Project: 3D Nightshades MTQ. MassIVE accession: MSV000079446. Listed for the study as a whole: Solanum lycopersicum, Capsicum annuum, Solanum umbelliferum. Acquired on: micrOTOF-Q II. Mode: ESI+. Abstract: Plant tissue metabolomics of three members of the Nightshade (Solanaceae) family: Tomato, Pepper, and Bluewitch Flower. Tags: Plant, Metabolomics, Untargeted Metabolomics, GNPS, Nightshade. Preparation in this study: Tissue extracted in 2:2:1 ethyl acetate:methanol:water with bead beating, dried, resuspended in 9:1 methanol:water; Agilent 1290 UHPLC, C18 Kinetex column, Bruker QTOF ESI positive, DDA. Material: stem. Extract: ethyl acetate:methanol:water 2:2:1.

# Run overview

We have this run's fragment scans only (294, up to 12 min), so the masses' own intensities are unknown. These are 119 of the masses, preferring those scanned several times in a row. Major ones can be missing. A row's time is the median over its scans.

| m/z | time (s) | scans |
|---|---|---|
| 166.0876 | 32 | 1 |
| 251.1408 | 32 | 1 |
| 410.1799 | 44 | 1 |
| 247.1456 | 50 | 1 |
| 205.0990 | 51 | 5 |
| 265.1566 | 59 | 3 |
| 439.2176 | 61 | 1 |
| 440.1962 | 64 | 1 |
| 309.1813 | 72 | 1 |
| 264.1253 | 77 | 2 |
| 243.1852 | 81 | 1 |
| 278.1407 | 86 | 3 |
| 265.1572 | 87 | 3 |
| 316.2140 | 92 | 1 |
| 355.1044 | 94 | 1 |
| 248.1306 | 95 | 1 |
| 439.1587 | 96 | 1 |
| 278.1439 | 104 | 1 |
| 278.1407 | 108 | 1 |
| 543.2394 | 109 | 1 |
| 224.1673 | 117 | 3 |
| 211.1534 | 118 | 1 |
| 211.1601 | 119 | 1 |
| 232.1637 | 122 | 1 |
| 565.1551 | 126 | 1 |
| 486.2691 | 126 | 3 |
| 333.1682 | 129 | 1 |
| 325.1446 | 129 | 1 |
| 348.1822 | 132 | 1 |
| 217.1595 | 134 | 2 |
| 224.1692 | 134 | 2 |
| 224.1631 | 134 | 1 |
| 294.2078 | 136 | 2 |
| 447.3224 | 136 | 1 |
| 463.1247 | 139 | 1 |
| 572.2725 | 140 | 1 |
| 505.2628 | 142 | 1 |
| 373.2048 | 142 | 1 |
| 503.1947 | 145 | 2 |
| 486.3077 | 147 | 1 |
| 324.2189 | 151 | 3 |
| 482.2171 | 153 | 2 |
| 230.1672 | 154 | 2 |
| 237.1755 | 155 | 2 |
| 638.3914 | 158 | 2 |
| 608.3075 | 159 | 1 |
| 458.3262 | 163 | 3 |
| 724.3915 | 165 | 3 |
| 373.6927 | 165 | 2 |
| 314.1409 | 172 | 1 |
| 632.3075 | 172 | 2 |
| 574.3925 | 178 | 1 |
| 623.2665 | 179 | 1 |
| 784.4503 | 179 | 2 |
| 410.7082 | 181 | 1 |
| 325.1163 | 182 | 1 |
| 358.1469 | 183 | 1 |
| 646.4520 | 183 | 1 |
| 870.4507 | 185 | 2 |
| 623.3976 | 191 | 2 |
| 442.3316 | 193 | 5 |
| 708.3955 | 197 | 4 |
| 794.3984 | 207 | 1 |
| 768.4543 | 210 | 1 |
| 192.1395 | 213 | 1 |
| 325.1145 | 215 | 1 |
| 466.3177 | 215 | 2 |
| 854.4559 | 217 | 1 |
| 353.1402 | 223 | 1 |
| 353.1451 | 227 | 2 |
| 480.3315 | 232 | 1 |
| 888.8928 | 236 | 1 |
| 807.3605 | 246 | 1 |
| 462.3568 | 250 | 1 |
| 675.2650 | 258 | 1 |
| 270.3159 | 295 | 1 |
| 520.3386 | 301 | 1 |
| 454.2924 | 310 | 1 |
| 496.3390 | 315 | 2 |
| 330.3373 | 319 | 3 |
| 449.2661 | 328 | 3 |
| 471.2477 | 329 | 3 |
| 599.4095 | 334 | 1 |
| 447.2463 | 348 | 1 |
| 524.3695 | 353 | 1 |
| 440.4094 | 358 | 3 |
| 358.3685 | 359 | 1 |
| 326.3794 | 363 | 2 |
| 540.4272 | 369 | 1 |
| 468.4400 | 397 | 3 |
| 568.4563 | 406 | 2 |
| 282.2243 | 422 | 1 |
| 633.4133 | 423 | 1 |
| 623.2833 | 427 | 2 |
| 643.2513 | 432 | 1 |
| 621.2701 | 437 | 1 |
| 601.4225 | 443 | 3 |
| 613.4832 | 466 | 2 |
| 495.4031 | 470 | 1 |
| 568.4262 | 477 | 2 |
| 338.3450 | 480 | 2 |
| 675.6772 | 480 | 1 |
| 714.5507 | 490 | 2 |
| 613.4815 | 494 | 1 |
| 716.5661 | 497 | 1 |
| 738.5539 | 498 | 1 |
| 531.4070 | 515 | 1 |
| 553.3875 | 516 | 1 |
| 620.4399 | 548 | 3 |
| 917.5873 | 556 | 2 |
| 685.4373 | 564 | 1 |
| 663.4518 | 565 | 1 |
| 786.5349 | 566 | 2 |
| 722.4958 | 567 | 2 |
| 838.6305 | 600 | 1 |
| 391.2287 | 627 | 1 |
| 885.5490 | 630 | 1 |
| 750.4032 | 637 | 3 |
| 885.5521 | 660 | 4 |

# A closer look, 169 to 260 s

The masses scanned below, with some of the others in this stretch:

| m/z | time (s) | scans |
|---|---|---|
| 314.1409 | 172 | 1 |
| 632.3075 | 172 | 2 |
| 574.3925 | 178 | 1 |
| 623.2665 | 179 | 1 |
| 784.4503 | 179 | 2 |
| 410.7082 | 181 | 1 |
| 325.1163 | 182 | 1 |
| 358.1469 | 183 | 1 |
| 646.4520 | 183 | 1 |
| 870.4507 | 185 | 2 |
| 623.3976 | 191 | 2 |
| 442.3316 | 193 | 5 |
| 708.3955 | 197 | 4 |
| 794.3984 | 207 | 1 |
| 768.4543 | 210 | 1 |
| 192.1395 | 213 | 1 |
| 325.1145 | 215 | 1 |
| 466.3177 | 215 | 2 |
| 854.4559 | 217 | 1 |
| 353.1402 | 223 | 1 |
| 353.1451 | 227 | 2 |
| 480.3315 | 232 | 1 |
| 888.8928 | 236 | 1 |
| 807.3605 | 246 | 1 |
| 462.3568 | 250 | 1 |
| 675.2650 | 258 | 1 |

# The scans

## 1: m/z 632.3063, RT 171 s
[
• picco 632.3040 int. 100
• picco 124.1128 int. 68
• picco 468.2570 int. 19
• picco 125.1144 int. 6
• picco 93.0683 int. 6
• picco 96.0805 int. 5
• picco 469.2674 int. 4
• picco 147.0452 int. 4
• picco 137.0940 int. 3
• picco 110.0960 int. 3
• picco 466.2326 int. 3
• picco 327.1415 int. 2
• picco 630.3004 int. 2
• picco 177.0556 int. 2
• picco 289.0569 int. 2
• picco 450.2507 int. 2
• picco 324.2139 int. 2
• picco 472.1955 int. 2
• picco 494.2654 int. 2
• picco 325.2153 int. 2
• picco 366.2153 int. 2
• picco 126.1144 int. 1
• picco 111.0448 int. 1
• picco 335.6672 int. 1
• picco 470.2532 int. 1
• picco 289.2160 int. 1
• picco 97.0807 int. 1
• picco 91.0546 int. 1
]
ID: Tentative formulas, best first: C33H46NO11+ 0.20. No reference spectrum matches.

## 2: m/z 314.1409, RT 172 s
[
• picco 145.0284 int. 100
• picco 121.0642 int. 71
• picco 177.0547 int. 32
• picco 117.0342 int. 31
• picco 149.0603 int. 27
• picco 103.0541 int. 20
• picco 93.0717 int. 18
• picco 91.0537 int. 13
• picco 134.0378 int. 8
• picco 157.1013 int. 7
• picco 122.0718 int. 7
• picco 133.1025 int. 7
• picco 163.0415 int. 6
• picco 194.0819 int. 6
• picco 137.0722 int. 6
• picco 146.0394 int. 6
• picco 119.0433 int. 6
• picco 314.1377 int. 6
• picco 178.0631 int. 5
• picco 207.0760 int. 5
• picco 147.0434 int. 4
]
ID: Formula C18H19NO4, ion [M+H]+. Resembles feruloyltyramine (COc1cc(C=CC(=O)NCCc2ccc(O)cc2)ccc1O) but not peak for peak; possibly an isomer.
Annotated peaks: 314.1377: C18H20NO4+ (precursor); 194.0819: C10H12NO3+ (loss of C8H8O); 177.0547: C10H9O3+ (loss of C8H11NO); 149.0603: C9H9O2+ (loss of C9H11NO2); 145.0284: C9H5O2+ (loss of C9H15NO2); 121.0642: C8H9O+ (loss of C10H11NO3); 117.0342: C8H5O+ (loss of C10H15NO3); 103.0541: C8H7+; 93.0717: C7H9+; 91.0537: C7H7+

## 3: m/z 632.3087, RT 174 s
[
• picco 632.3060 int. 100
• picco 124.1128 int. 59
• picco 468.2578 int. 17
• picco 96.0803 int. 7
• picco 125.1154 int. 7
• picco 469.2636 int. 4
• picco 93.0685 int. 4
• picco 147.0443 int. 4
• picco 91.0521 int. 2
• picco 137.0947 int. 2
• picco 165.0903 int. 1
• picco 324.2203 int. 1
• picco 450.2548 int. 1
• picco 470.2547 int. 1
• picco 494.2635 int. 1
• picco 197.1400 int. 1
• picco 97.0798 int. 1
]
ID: Tentative formulas, best first: C33H46NO11+ 0.17. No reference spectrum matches.

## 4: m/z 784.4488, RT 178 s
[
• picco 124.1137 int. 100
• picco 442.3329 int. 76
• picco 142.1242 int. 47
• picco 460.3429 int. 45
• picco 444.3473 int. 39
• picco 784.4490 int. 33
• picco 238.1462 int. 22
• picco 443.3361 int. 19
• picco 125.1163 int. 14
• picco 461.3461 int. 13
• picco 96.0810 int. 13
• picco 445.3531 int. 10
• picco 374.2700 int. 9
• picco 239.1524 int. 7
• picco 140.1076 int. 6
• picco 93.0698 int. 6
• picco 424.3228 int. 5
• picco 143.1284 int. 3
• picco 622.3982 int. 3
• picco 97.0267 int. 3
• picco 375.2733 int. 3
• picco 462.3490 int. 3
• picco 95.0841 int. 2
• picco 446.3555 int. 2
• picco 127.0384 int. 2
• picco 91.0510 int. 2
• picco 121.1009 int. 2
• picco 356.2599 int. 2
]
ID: Losses from the precursor: C12H20O10 to 460.3429. By mass alone: 124.1137 C8H14N+. No confident formula. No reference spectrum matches.

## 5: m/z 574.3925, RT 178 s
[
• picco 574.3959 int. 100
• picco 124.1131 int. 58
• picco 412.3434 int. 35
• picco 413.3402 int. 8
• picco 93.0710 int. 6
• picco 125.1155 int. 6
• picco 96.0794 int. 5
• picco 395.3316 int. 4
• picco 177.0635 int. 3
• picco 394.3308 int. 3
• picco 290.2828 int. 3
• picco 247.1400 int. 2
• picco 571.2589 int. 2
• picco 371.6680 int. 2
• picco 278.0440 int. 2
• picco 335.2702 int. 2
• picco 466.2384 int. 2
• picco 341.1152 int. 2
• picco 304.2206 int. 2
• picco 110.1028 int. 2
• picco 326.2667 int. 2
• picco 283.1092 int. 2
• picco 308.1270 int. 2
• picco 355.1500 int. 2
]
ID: Losses from the precursor: C6H10O5 to 412.3434. By mass alone: 124.1131 C8H14N+, 93.0710 C7H9+. Tentative formulas, best first: C30H56NO9+ 0.08. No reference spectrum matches.

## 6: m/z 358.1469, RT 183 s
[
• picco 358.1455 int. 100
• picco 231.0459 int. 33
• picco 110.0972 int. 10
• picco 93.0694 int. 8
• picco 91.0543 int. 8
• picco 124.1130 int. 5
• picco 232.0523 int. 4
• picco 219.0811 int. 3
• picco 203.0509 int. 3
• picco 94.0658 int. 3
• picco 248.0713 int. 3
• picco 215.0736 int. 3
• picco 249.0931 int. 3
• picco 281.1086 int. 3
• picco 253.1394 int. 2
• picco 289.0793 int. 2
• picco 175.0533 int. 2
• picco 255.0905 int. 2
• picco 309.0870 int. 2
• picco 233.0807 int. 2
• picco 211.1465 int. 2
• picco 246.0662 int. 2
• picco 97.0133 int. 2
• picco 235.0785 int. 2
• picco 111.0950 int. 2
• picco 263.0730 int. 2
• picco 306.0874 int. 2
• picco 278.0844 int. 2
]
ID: By mass alone: 124.1130 C8H14N+. Tentative formulas, best first: C20H21FNO4+ 0.14. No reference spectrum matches.

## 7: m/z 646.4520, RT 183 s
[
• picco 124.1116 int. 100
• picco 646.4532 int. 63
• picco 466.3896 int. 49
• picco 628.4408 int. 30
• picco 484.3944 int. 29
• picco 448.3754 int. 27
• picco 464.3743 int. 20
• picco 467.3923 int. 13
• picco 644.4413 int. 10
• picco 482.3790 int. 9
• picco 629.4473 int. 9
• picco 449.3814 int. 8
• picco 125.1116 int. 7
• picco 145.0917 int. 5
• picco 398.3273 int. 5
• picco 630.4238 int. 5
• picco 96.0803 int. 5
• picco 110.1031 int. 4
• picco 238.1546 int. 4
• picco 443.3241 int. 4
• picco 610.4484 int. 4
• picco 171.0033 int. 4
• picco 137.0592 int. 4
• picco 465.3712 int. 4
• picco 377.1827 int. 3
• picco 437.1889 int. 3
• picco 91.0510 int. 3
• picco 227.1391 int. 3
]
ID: A weak lead: HexCer 28:2;O4, C34H63NO10, [M+H]+.
Annotated peaks: 646.4532: C34H64NO10+ (precursor); 630.4238: C33H60NO10+ (loss of CH4); 628.4408: C34H62NO9+ (loss of H2O); 466.3896: C28H52NO4+ (loss of C6H12O6); 464.3743: C28H50NO4+ (loss of C6H14O6); 448.3754: C28H50NO3+ (loss of C6H14O7); 398.3273: C23H44NO4+; 124.1116: C8H14N+; 96.0803: C6H10N+

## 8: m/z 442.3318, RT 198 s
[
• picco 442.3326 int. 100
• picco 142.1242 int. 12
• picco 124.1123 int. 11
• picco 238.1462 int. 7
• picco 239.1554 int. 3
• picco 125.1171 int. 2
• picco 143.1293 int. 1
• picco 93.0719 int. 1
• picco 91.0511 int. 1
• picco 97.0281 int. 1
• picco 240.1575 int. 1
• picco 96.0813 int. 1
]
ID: Ion formula probably C28H44NO3+.
Annotated peaks: 442.3326: C28H44NO3+ (precursor); 238.1462: C13H20NO3+; 142.1242: C8H16NO+; 124.1123: C8H14N+; 97.0281: C5H5O2+; 96.0813: C6H10N+; 93.0719: C7H9+

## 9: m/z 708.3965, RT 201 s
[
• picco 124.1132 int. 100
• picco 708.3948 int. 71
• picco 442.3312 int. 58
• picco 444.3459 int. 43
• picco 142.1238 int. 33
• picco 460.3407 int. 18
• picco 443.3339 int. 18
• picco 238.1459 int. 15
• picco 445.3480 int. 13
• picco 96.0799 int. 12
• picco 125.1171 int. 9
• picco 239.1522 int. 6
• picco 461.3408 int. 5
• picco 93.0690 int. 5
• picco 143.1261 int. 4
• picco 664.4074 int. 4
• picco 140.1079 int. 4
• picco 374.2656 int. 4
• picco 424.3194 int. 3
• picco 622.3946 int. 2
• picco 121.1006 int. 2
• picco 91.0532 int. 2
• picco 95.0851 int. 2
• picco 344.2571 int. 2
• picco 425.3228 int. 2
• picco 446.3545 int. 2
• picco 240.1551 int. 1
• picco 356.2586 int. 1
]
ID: Ion formula probably C37H58NO12+.
Annotated peaks: 708.3948: C37H58NO12+ (precursor); 664.4074: C36H58NO10+ (loss of CO2); 461.3408: C32H45O2+; 460.3407: C28H46NO4+; 444.3459: C28H46NO3+; 442.3312: C28H44NO3+; 238.1459: C13H20NO3+; 142.1238: C8H16NO+; 140.1079: C8H14NO+; 124.1132: C8H14N+; 96.0799: C6H10N+; 93.0690: C7H9+

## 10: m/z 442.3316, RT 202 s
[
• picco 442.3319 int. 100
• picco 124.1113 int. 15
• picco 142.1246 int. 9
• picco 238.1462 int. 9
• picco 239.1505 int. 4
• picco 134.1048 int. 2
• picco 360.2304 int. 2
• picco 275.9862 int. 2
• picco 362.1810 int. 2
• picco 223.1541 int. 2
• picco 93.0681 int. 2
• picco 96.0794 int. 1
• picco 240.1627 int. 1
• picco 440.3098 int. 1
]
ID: Ion formula probably C28H44NO3+.
Annotated peaks: 442.3319: C28H44NO3+ (precursor); 240.1627: C13H22NO3+; 238.1462: C13H20NO3+; 142.1246: C8H16NO+; 124.1113: C8H14N+; 96.0794: C6H10N+

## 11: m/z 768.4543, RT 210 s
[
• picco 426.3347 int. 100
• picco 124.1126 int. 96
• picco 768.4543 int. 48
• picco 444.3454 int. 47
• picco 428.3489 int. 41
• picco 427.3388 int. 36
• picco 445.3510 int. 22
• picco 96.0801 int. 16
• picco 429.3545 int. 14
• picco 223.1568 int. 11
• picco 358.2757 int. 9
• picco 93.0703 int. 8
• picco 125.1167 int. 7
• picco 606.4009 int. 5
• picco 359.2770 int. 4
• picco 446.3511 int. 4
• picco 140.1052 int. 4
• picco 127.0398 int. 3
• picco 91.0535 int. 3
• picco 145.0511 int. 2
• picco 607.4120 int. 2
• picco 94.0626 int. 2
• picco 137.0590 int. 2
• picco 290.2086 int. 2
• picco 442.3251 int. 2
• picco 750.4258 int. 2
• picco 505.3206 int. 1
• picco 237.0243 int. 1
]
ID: A weak lead: Hex2Cer 28:6;O2, C40H65NO13, [M+H]+.
Annotated peaks: 768.4543: C40H66NO13+ (precursor); 606.4009: C34H56NO8+ (loss of C6H10O5); 358.2757: C23H36NO2+; 124.1126: C8H14N+; 96.0801: C6H10N+; 93.0703: C7H9+

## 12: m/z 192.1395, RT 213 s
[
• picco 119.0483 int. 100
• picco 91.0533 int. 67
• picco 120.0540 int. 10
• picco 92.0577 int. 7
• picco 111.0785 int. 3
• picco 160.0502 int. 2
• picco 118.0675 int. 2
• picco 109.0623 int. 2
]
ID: The ion is C12H18NO+.
Annotated peaks: 119.0483: C8H7O+ (loss of C4H11N); 91.0533: C7H7+ (loss of C5H11NO)

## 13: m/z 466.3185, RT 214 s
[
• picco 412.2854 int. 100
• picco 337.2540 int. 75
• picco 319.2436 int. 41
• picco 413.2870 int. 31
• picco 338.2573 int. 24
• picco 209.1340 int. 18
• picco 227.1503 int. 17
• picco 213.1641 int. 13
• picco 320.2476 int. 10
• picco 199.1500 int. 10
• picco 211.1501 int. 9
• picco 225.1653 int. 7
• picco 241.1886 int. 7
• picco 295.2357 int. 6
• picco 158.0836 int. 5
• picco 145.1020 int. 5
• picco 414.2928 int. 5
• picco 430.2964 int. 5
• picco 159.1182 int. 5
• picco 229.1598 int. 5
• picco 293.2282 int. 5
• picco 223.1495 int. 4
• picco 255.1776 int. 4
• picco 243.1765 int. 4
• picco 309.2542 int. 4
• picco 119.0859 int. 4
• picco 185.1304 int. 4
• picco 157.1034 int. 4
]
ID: Level 3: C26H43NO6 | [M+H]+ | glycocholic acid or isomer | CC(CCC(=O)NCC(=O)O)C1CCC2C3C(O)CC4CC(O)CCC4(C)C3CC(O)C12C The isomer glycohyocholic acid (CC(CCC(=O)NCC(=O)O)C1CCC2C3C(O)C(O)C4CC(O)CCC4(C)C3CCC12C) fits about as well. Compound class: Lipids and lipid-like molecules > Steroids and steroid derivatives.
Annotated peaks: 430.2964: C26H40NO4+ (loss of 2 H2O); 412.2854: C26H38NO3+ (loss of 3 H2O); 337.2540: C24H33O+; 319.2436: C24H31+; 255.1776: C18H23O+; 229.1598: C16H21O+; 225.1653: C17H21+; 223.1495: C17H19+; 213.1641: C16H21+; 211.1501: C16H19+; 209.1340: C16H17+; 199.1500: C15H19+; 159.1182: C12H15+; 157.1034: C12H13+; 145.1020: C11H13+; 119.0859: C9H11+

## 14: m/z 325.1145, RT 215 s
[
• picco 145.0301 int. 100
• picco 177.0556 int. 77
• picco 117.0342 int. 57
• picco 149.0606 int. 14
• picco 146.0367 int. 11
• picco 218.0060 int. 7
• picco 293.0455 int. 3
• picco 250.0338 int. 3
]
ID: Tentative formulas, best first: C13H17N4O6+ 0.39. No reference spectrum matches.

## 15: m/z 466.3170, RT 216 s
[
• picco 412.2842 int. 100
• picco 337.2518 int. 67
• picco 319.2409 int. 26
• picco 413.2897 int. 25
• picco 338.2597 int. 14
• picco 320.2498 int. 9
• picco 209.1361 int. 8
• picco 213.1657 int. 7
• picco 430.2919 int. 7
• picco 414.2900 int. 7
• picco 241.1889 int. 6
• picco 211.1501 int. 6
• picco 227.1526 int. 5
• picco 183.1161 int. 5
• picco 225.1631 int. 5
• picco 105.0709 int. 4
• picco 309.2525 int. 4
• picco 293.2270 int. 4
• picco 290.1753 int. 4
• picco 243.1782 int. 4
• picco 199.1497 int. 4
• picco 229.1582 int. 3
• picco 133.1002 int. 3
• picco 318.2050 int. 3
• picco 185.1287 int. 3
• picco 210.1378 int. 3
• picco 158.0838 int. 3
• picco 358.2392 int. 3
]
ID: Level 3: C26H43NO6 | [M+H]+ | glycocholic acid or isomer | CC(CCC(=O)NCC(=O)O)C1CCC2C3C(O)CC4CC(O)CCC4(C)C3CC(O)C12C. (Lipids and lipid-like molecules > Steroids and steroid derivatives).
Annotated peaks: 430.2919: C26H40NO4+ (loss of 2 H2O); 412.2842: C26H38NO3+ (loss of 3 H2O); 337.2518: C24H33O+; 319.2409: C24H31+; 229.1582: C16H21O+; 225.1631: C17H21+; 213.1657: C16H21+; 211.1501: C16H19+; 199.1497: C15H19+; 183.1161: C14H15+

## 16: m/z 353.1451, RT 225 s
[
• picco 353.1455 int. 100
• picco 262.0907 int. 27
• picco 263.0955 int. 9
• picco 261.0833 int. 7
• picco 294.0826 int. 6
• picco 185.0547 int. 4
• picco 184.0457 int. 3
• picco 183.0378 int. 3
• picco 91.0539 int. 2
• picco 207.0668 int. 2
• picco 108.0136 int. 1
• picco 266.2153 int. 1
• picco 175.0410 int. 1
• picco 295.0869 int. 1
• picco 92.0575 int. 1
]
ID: Benzyltriphenylphosphonium, c1ccc(C[P+](c2ccccc2)(c2ccccc2)c2ccccc2)cc1; C25H22P, [M]+. No standard was run.
Candidates for C25H22P [M]+, with the chance of each: Benzyltriphenylphosphonium, c1ccc(C[P+](c2ccccc2)(c2ccccc2)c2ccccc2)cc1 91%; other 9%
Annotated peaks: 353.1455: C25H22P+ (precursor); 261.0833: C18H14P+ (loss of C7H8); 183.0378: C12H8P+ (loss of C13H14)

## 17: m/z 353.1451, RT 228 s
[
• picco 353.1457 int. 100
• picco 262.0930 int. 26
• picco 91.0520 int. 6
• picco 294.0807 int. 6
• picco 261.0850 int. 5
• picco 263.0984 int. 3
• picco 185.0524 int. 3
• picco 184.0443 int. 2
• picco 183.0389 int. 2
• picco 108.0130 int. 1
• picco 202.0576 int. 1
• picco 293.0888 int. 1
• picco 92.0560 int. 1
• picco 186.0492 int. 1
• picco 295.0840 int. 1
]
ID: Benzyltriphenylphosphonium, c1ccc(C[P+](c2ccccc2)(c2ccccc2)c2ccccc2)cc1; C25H22P, [M]+. No standard was run. Class: Benzene and substituted derivatives.
Candidates for C25H22P [M]+, with the chance of each: Benzyltriphenylphosphonium, c1ccc(C[P+](c2ccccc2)(c2ccccc2)c2ccccc2)cc1 91%; other 9%
Annotated peaks: 353.1457: C25H22P+ (precursor); 261.0850: C18H14P+ (loss of C7H8); 185.0524: C12H10P+ (loss of C13H12)

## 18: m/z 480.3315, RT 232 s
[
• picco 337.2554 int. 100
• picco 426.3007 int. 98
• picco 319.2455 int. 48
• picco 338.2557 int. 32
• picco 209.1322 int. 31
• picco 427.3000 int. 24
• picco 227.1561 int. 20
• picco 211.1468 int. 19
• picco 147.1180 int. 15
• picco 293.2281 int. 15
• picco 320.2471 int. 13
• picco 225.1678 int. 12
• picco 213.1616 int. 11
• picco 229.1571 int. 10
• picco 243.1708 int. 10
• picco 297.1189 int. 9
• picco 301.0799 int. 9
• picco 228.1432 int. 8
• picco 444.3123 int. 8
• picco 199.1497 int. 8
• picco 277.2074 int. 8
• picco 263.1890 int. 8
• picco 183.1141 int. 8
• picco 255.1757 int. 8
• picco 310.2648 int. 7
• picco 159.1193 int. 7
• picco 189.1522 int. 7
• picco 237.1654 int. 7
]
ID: C27H45NO6, [M+H]+: Ala-CA or an isomer (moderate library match). C1(O)CCC2(C)C(C1)CC(O)C1C2CC(O)C2(C)C(C(C)CCC(=O)NC(C)C(=O)O)CCC12.
Annotated peaks: 444.3123: C27H42NO4+ (loss of 2 H2O); 426.3007: C27H40NO3+ (loss of 3 H2O); 338.2557: C16H36NO6+ (loss of C11H10); 255.1757: C18H23O+; 237.1654: C18H21+; 229.1571: C16H21O+; 211.1468: C16H19+; 209.1322: C16H17+; 199.1497: C15H19+; 147.1180: C11H15+

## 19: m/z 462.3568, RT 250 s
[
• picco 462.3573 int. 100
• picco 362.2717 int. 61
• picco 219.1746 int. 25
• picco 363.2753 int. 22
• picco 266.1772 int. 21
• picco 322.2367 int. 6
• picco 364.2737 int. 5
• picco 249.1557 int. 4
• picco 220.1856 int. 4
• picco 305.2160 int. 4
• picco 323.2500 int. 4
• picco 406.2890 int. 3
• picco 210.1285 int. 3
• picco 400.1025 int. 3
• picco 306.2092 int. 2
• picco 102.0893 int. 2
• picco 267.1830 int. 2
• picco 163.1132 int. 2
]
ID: C28H48NO4+; most likely C28H47NO4 as [M+H]+. No structure assigned.
Candidates for C28H47NO4 [M+H]+, with the chance of each: CC(C)(C)c1cc(CCC(=O)OCCN2C(C)(C)CC(O)CC2(C)C)cc(C(C)(C)C)c1O (in silico) 21%; CC(C)(C)c1cc(CCC(=O)OC2CC(C)(C)N(CCO)C(C)(C)C2)cc(C(C)(C)C)c1O 4%; CCCCc1cc(CCC(=O)OCCN2C(C)(C)CC(O)CC2(C)C)cc(CCCC)c1O 4%; other 71%
Annotated peaks: 462.3573: C28H48NO4+ (precursor); 362.2717: C22H36NO3+ (loss of C6H12O); 322.2367: C19H32NO3+ (loss of C9H16O); 266.1772: C15H24NO3+ (loss of C13H24O); 219.1746: C15H23O+; 210.1285: C15H16N+

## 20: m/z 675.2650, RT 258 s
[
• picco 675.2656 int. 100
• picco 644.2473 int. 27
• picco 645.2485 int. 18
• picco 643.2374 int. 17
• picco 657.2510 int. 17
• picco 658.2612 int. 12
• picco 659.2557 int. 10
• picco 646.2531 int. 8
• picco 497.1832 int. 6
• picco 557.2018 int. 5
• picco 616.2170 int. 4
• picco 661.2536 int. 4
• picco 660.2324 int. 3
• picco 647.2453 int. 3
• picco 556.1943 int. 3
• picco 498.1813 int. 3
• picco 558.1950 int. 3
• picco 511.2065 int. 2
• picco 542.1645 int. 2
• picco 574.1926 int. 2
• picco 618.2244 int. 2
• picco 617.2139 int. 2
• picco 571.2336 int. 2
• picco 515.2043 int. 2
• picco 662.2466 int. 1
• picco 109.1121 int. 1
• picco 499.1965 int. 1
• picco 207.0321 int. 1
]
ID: Losses from the precursor: H2O to 657.2510, CH4O to 643.2374. Tentative formulas, best first: C35H39N4O10+ 0.12. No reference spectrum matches.

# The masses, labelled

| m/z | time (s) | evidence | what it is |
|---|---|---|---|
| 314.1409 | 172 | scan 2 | tentatively feruloyltyramine or an isomer, C18H19NO4 [M+H]+ |
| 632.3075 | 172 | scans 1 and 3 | unknown |
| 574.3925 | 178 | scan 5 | unknown |
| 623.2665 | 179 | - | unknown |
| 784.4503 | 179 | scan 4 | unknown |
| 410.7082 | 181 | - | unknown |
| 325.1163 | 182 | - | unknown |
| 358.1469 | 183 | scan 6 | unknown |
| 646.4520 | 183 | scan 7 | tentatively HexCer 28:2;O4, C34H63NO10 [M+H]+ |
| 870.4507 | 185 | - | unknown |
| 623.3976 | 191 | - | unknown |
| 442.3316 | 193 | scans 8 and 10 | tentatively C28H44NO3+ |
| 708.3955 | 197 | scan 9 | tentatively C37H58NO12+ |
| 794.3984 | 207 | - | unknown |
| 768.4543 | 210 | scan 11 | tentatively Hex2Cer 28:6;O2, C40H65NO13 [M+H]+ |
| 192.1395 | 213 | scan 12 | C12H18NO+ |
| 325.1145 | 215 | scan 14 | unknown |
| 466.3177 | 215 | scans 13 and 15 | tentatively glycocholic acid or an isomer, C26H43NO6 [M+H]+ |
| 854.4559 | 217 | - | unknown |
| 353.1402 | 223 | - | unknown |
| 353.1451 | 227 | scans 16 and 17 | Benzyltriphenylphosphonium, C25H22P [M]+, usually a lab contaminant |
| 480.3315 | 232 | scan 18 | tentatively Ala-CA or an isomer, C27H45NO6 [M+H]+ |
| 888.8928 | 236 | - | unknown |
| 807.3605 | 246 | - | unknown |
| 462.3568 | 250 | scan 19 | probably C28H47NO4 [M+H]+ |
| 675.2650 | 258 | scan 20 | unknown |